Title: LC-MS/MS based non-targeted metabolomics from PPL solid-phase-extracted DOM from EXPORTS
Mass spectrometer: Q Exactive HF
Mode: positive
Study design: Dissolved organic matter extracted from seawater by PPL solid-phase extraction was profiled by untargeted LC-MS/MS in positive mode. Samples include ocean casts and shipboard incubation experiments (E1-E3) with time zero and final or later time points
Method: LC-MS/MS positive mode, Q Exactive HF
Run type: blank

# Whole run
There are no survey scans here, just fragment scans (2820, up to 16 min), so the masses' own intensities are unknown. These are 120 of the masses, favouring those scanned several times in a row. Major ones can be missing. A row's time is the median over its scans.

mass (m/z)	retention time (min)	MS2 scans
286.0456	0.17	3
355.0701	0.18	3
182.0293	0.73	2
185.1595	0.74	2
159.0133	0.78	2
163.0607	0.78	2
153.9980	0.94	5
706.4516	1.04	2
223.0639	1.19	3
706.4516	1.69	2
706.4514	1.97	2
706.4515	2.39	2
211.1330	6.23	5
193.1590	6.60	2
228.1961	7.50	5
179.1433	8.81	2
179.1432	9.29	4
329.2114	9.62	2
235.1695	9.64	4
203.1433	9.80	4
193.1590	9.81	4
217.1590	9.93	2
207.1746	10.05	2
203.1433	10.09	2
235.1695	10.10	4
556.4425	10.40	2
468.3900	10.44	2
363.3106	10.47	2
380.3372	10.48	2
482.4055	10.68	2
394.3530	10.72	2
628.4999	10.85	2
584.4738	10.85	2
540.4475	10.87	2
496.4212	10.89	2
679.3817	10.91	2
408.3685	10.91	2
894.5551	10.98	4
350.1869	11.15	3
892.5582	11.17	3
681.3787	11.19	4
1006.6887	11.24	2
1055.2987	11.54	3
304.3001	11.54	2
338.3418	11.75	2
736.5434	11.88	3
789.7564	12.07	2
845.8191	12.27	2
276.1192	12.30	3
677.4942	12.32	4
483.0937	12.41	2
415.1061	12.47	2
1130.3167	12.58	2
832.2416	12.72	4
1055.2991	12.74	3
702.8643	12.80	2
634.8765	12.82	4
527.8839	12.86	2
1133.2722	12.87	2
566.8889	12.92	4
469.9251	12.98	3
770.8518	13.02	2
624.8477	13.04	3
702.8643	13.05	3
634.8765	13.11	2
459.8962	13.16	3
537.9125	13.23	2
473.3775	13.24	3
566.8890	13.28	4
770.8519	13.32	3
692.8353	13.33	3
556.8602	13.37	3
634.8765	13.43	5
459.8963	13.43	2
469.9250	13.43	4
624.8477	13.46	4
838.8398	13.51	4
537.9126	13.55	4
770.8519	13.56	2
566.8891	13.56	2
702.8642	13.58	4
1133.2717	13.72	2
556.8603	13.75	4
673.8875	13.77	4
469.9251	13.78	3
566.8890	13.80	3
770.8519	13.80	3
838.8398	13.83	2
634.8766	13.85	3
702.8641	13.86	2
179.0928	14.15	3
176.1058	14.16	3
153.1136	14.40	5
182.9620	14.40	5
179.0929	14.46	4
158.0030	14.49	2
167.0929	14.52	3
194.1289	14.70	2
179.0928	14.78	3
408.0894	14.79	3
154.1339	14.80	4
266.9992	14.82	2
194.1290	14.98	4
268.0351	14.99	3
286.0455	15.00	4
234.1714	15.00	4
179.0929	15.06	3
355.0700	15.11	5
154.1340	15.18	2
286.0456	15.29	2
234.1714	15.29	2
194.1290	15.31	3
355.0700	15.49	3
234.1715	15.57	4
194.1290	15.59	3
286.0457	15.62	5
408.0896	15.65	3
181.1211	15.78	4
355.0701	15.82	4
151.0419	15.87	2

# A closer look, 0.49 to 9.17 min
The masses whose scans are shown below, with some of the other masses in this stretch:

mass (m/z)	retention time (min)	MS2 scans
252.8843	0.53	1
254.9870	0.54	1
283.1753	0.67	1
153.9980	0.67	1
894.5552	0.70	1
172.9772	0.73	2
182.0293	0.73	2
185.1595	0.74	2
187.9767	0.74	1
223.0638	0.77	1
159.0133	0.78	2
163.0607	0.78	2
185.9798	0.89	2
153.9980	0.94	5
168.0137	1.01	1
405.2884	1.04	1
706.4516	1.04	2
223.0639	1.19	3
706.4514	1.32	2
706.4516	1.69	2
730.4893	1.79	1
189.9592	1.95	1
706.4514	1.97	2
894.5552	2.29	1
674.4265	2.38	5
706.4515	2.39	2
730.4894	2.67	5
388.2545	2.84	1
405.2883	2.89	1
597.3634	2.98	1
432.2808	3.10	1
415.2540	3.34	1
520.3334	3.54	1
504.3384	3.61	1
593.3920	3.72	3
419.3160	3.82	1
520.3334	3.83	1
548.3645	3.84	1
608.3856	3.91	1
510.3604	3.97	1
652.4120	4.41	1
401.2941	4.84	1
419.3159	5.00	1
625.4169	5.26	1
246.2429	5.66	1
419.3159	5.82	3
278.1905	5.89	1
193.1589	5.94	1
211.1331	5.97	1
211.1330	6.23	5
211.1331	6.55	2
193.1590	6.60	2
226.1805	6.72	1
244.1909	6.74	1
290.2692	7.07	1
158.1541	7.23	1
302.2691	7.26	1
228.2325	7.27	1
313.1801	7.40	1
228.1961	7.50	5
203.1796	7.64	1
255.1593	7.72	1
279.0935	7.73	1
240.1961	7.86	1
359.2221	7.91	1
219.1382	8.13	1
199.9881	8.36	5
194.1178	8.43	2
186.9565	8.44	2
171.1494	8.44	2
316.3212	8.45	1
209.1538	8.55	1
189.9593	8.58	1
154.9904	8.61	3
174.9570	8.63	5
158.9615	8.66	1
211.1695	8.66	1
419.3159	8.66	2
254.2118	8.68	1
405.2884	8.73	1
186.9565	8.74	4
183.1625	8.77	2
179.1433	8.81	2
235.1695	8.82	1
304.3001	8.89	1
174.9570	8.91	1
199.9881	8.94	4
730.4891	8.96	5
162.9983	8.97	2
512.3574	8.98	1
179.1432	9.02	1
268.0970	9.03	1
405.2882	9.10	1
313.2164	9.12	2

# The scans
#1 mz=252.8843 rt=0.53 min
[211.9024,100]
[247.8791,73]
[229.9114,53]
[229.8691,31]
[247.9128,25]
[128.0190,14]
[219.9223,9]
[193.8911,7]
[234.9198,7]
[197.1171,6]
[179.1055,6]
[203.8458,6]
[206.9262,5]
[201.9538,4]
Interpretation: Likely inorganic or metal-containing ion. Estimated probability 0.65.

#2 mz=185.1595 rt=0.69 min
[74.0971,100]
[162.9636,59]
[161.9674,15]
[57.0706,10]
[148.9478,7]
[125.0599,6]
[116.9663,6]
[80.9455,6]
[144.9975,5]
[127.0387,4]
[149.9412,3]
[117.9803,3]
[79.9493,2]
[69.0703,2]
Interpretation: No annotation.

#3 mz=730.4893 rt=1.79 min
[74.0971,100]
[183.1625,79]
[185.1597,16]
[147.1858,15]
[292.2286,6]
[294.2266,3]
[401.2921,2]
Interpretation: Tentative formulas, best first: C42H68NO9+ 0.56. If right, neutral C42H67NO9, [M+H]+. If C42H68NO9+: fragment formulas: 292.2286 C18H30NO2+, 74.0971 C4H12N+.

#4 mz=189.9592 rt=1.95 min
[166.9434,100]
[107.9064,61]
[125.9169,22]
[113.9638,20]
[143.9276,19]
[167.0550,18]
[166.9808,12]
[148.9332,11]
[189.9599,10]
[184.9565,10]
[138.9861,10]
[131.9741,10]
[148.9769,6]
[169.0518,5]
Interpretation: Likely inorganic or metal-containing ion. Estimated probability 0.80.

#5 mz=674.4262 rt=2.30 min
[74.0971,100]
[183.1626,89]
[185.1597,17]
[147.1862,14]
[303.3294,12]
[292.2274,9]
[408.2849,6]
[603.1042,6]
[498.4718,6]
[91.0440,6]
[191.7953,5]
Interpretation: Small ions: 74.0971 C4H12N+. Tentative formulas, best first: C38H60NO9+ 0.30.

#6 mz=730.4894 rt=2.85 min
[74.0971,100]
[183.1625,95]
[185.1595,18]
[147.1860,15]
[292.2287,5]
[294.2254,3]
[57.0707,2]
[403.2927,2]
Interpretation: Small ions: 74.0971 C4H12N+. Tentative formulas, best first: C42H68NO9+ 0.45.

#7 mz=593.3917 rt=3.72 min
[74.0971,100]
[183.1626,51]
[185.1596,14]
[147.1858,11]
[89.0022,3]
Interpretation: Tentative composition C26H58NO13+. The selected precursor is its M+1 isotope peak. Estimated probability 0.53.

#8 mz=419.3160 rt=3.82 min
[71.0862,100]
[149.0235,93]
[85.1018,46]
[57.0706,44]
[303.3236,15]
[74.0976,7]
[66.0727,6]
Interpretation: Likely formula C26H42O4 ([M+H]+, ion C26H43O4+). Estimated probability 0.97.
Annotated peaks:
- 57.0706 C4H9+
- 71.0862 C5H11+
- 85.1018 C6H13+
- 149.0235 C8H5O3+

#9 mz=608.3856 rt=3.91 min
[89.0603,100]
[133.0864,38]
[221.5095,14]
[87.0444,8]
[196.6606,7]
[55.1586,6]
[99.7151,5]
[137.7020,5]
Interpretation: Best structure, with high confidence: HO-PEG13-OH, OCCOCCOCCOCCOCCOCCOCCOCCOCCOCCOCCOCCOCCO (C26H54O14, [M+NH4]+). Estimated probability 0.97.
Annotated peaks:
- 87.0444 C4H7O2+
- 89.0603 C4H9O2+ (*CCOCCO)
- 133.0864 C6H13O3+ (*CCOCCOCCO)
Candidates for C26H54O14 [M+NH4]+, with the chance of each:
- 0.97 HO-PEG13-OH, OCCOCCOCCOCCOCCOCCOCCOCCOCCOCCOCCOCCOCCO
- 0.03 none of these

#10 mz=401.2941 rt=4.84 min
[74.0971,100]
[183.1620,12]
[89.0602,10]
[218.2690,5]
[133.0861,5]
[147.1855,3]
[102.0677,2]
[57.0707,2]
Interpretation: Small ions: 89.0602 C4H9O2+, 74.0971 C4H12N+.

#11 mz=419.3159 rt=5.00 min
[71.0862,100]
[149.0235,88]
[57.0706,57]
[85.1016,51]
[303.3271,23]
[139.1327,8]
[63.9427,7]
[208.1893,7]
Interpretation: Likely formula C26H42O4 ([M+H]+, ion C26H43O4+). Estimated probability 0.97.
Annotated peaks:
- 57.0706 C4H9+
- 71.0862 C5H11+
- 85.1016 C6H13+
- 149.0235 C8H5O3+

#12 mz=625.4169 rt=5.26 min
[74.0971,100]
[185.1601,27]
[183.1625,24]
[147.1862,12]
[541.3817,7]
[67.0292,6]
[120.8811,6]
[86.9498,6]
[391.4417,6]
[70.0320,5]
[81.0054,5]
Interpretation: Small ions: 74.0971 C4H12N+, 67.0292 C3H3N2+.

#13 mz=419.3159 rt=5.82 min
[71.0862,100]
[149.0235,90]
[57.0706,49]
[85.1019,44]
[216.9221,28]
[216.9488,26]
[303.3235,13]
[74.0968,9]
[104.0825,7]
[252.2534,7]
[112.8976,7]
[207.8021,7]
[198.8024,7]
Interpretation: Likely formula C26H42O4 ([M+H]+, ion C26H43O4+). Estimated probability 0.94.
Annotated peaks:
- 57.0706 C4H9+
- 71.0862 C5H11+
- 85.1019 C6H13+
- 149.0235 C8H5O3+

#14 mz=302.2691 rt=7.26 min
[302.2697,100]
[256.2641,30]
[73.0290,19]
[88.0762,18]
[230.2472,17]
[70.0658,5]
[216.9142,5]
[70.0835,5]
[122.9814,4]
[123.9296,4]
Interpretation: Likely formula C17H35NO3 ([M+H]+, ion C17H36NO3+). Estimated probability 0.72.
Annotated peaks:
- 70.0658 C4H8N+
- 73.0290 C3H5O2+
- 88.0762 C4H10NO+
- 256.2641 C16H34NO+ loss of CH2O2
- 302.2697 C17H36NO3+ precursor

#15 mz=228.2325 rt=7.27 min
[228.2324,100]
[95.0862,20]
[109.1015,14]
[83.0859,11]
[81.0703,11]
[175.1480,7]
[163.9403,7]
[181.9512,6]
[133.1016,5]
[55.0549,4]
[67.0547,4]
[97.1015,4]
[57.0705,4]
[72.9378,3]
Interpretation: Likely formula C14H29NO ([M+H]+, ion C14H30NO+). Estimated probability 0.81.
Annotated peaks:
- 55.0549 C4H7+
- 57.0705 C4H9+
- 67.0547 C5H7+
- 81.0703 C6H9+
- 83.0859 C6H11+
- 95.0862 C7H11+
- 97.1015 C7H13+
- 109.1015 C8H13+
- 228.2324 C14H30NO+ precursor

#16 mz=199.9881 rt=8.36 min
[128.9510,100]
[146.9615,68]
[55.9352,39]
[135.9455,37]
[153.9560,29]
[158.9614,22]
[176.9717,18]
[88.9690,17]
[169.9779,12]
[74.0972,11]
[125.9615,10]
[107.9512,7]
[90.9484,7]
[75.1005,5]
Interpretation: Likely inorganic or metal-containing ion. Estimated probability 0.80.

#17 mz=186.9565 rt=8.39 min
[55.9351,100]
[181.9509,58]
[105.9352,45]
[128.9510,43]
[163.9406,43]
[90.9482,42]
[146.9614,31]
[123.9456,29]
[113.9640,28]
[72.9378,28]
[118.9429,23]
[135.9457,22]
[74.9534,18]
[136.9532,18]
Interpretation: Likely inorganic or metal-containing ion. Estimated probability 0.80.

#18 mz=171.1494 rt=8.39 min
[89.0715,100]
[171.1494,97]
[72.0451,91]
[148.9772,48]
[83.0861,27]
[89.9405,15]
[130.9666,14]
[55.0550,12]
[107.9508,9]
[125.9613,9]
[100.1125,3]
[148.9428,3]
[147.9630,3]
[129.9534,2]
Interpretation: Likely formula C9H18N2O ([M+H]+, ion C9H19N2O+). Estimated probability 0.88.
Annotated peaks:
- 55.0550 C4H7+
- 72.0451 C3H6NO+ loss of C6H13N
- 83.0861 C6H11+ loss of C3H8N2O
- 89.0715 C3H9N2O+ loss of C6H10
- 171.1494 C9H19N2O+ precursor
Candidates for C9H18N2O [M+H]+, with the chance of each:
- 0.49 3-Cyclohexyl-1,1-dimethylurea, CN(C)C(=O)NC1CCCCC1
- 0.51 none of these

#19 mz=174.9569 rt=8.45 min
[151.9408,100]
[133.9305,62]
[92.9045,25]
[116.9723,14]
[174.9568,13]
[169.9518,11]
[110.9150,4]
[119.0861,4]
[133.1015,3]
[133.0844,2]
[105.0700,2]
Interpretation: Likely inorganic or metal-containing ion. Estimated probability 0.80.

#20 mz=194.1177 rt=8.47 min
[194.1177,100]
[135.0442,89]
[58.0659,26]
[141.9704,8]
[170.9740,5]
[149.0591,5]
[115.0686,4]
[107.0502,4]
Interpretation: Tentatively (4-carboxyphenyl)methyl-trimethylazanium, C[N+](C)(C)Cc1ccc(C(=O)O)cc1 (C11H16NO2, [M]+). Estimated probability 0.57.
Annotated peaks:
- 58.0659 C3H8N+
- 107.0502 C7H7O+ loss of C4H9NO
- 135.0442 C8H7O2+ loss of C3H9N
- 194.1177 C11H16NO2+ precursor
Candidates for C11H16NO2 [M]+, with the chance of each:
- 0.57 (4-carboxyphenyl)methyl-trimethylazanium, C[N+](C)(C)Cc1ccc(C(=O)O)cc1
- 0.06 (3-carboxyphenyl)methyl-trimethylazanium, C[N+](C)(C)Cc1cccc(C(=O)O)c1
- 0.37 none of these

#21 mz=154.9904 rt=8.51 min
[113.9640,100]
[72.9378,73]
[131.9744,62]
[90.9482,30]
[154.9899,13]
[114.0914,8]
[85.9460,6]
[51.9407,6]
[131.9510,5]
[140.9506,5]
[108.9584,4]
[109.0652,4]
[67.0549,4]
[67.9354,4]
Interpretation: Likely inorganic or metal-containing ion. Estimated probability 0.80.

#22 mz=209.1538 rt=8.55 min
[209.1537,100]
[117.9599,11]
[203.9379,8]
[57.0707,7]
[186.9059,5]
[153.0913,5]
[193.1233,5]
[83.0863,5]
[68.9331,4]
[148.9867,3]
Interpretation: Ion formula C13H21O2+; adduct and structure open. A better scan would help confirm this.

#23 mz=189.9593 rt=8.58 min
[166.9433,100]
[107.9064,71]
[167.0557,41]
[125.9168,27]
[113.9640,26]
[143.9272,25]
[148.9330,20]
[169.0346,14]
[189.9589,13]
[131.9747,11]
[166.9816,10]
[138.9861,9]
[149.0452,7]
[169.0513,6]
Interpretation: Likely inorganic or metal-containing ion. Estimated probability 0.80.

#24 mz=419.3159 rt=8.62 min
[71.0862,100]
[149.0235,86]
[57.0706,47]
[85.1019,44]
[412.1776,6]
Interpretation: Likely formula C26H42O4 ([M+H]+, ion C26H43O4+). Estimated probability 0.98. Likely class: Benzene and substituted derivatives.
Annotated peaks:
- 57.0706 C4H9+
- 71.0862 C5H11+
- 85.1019 C6H13+
- 149.0235 C8H5O3+

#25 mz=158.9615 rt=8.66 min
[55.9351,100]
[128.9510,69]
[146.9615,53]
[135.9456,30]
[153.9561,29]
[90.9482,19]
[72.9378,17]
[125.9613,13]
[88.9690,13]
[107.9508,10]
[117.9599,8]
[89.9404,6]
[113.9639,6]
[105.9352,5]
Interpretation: Likely salt cluster ion. Estimated probability 0.80.

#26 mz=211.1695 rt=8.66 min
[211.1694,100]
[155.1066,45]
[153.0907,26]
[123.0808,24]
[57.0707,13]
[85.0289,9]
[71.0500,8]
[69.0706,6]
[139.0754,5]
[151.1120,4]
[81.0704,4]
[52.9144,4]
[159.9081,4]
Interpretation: Likely formula C13H22O2 ([M+H]+, ion C13H23O2+). Estimated probability 0.77.
Annotated peaks:
- 57.0707 C4H9+
- 69.0706 C5H9+
- 71.0500 C4H7O+
- 81.0704 C6H9+
- 85.0289 C4H5O2+
- 123.0808 C8H11O+ loss of C5H12O
- 139.0754 C8H11O2+ loss of C5H12
- 151.1120 C10H15O+ loss of C3H8O
- 153.0907 C9H13O2+ loss of C4H10
- 155.1066 C9H15O2+ loss of C4H8
- 211.1694 C13H23O2+ precursor

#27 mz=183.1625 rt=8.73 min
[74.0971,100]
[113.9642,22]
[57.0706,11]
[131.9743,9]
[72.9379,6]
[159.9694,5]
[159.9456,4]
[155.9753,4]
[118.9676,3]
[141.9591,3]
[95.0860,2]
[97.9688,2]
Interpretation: Small ions: 74.0971 C4H12N+.

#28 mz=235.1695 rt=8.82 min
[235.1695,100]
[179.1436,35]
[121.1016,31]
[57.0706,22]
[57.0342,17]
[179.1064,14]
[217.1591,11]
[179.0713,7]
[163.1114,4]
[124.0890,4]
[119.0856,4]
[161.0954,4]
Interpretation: Likely formula C15H22O2 ([M+H]+, ion C15H23O2+). Estimated probability 0.88.
Annotated peaks:
- 57.0342 C3H5O+
- 57.0706 C4H9+
- 119.0856 C9H11+
- 121.1016 C9H13+
- 163.1114 C11H15O+ loss of C4H8O
- 179.1064 C11H15O2+ loss of C4H8
- 179.1436 C12H19O+ loss of C3H4O
- 217.1591 C15H21O+ loss of H2O
- 235.1695 C15H23O2+ precursor

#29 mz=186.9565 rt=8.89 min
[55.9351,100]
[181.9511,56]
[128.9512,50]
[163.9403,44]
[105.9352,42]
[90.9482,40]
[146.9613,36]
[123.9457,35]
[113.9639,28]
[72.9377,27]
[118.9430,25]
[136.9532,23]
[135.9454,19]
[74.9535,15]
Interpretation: Likely inorganic or metal-containing ion. Estimated probability 0.80.

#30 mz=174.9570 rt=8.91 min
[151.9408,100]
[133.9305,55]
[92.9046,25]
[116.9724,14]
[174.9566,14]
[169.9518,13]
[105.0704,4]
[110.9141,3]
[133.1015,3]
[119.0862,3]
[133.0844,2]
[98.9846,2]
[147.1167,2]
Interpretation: Likely inorganic or metal-containing ion. Estimated probability 0.80.

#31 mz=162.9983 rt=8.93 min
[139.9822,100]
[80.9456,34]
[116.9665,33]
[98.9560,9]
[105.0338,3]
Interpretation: Likely inorganic or metal-containing ion. Estimated probability 0.80.

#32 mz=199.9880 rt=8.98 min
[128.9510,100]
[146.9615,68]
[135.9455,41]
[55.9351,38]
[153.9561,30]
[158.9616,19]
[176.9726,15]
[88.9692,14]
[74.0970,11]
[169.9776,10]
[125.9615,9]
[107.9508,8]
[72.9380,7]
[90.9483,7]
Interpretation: Likely inorganic or metal-containing ion. Estimated probability 0.80.

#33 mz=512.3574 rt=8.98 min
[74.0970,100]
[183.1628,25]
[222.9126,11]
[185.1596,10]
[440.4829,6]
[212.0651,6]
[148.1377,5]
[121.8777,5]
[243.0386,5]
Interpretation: Small ions: 74.0970 C4H12N+. Tentative formulas, best first: C28H50NO7+ 0.08.

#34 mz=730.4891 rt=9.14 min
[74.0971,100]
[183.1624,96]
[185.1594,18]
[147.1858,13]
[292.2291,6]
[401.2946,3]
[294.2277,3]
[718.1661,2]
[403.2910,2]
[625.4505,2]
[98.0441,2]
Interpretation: Tentative formulas, best first: C42H68NO9+ 0.59. If right, neutral C42H67NO9, [M+H]+. If C42H68NO9+: assigned product ions: 292.2291 C18H30NO2+, 74.0971 C4H12N+.

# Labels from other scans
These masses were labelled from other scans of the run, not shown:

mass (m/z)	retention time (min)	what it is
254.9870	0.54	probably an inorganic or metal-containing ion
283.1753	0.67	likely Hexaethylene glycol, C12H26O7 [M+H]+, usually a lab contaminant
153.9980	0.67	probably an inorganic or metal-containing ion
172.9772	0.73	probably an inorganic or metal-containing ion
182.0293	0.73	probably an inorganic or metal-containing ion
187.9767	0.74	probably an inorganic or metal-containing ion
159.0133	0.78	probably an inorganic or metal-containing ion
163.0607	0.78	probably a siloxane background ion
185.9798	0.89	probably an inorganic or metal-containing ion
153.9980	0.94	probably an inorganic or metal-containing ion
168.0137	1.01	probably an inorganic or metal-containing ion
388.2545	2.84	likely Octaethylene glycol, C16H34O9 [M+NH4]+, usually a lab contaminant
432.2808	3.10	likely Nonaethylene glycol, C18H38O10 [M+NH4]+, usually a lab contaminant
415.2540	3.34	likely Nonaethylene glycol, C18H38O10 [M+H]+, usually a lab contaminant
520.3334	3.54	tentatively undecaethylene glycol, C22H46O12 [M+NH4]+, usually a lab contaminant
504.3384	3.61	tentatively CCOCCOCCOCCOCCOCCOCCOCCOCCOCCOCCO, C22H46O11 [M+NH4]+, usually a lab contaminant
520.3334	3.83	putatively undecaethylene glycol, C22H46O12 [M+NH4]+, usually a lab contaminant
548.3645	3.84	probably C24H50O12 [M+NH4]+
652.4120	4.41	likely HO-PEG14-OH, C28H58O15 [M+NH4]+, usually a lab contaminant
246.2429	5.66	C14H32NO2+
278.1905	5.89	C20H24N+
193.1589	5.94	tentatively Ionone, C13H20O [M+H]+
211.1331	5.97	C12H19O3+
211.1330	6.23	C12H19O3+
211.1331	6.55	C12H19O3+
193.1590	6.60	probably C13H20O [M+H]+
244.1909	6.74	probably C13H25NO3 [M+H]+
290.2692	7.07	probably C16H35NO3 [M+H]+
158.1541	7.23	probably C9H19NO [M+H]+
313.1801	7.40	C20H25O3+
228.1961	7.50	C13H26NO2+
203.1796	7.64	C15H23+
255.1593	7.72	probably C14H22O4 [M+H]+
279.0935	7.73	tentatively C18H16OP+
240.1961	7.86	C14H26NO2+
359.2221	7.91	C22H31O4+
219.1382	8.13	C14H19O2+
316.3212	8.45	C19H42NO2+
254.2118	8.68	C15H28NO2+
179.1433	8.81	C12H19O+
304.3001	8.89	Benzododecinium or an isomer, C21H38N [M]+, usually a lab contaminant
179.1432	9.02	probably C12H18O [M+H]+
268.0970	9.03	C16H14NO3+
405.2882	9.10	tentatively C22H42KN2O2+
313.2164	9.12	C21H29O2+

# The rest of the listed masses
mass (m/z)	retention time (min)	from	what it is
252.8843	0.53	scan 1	probably an inorganic or metal-containing ion
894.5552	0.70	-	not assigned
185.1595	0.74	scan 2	not assigned
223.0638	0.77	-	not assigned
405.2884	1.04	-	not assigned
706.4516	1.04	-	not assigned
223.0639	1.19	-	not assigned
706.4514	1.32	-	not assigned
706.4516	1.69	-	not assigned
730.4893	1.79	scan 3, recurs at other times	not assigned (perhaps background, or a peak's tail)
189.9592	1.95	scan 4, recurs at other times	probably an inorganic or metal-containing ion (perhaps background, or a peak's tail)
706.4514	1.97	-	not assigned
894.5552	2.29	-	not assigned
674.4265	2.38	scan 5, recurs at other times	not assigned (perhaps background, or a peak's tail)
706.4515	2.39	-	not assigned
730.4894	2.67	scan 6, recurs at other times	not assigned (perhaps background, or a peak's tail)
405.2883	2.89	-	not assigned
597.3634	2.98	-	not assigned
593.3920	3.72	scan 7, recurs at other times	perhaps an isotope peak of C26H58NO13+ (perhaps background, or a peak's tail)
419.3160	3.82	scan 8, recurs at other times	probably C26H42O4 [M+H]+ (perhaps background, or a peak's tail)
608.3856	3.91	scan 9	HO-PEG13-OH, C26H54O14 [M+NH4]+, usually a lab contaminant
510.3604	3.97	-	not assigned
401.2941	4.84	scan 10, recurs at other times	not assigned (perhaps background, or a peak's tail)
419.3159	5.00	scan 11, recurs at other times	probably C26H42O4 [M+H]+ (perhaps background, or a peak's tail)
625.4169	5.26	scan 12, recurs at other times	not assigned (perhaps background, or a peak's tail)
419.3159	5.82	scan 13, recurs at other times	probably C26H42O4 [M+H]+ (perhaps background, or a peak's tail)
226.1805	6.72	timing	probably [M+H-H2O]+ of the molecule that gives 244.1909 (C13H25NO3)
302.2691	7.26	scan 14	probably C17H35NO3 [M+H]+
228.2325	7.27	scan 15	probably C14H29NO [M+H]+
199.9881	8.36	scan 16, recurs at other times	probably an inorganic or metal-containing ion (perhaps background, or a peak's tail)
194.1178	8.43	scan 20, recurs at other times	tentatively (4-carboxyphenyl)methyl-trimethylazanium, C11H16NO2 [M]+, usually a lab contaminant (perhaps background, or a peak's tail)
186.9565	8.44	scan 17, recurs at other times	probably an inorganic or metal-containing ion (perhaps background, or a peak's tail)
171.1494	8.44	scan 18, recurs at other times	probably C9H18N2O [M+H]+ (perhaps background, or a peak's tail)
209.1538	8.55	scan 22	probably C13H21O2+
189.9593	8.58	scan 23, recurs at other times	probably an inorganic or metal-containing ion (perhaps background, or a peak's tail)
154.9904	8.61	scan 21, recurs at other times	probably an inorganic or metal-containing ion (perhaps background, or a peak's tail)
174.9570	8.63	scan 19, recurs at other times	probably an inorganic or metal-containing ion (perhaps background, or a peak's tail)
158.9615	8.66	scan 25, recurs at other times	probably a salt cluster ion (perhaps background, or a peak's tail)
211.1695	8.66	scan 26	probably C13H22O2 [M+H]+
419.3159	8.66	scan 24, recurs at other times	probably C26H42O4 [M+H]+ (perhaps background, or a peak's tail)
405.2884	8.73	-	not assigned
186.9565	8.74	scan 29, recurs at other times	probably an inorganic or metal-containing ion (perhaps background, or a peak's tail)
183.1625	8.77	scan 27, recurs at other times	not assigned (perhaps background, or a peak's tail)
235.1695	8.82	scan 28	probably C15H22O2 [M+H]+
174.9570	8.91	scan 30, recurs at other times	probably an inorganic or metal-containing ion (perhaps background, or a peak's tail)
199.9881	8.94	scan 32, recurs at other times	probably an inorganic or metal-containing ion (perhaps background, or a peak's tail)
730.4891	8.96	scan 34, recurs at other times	not assigned (perhaps background, or a peak's tail)
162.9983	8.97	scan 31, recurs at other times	probably an inorganic or metal-containing ion (perhaps background, or a peak's tail)
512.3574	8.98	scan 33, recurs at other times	not assigned (perhaps background, or a peak's tail)

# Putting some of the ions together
- At 6.74 min, 2 masses probably come from one molecule, C13H25NO3: 244.1909 [M+H]+ and 226.1805 [M+H-H2O]+.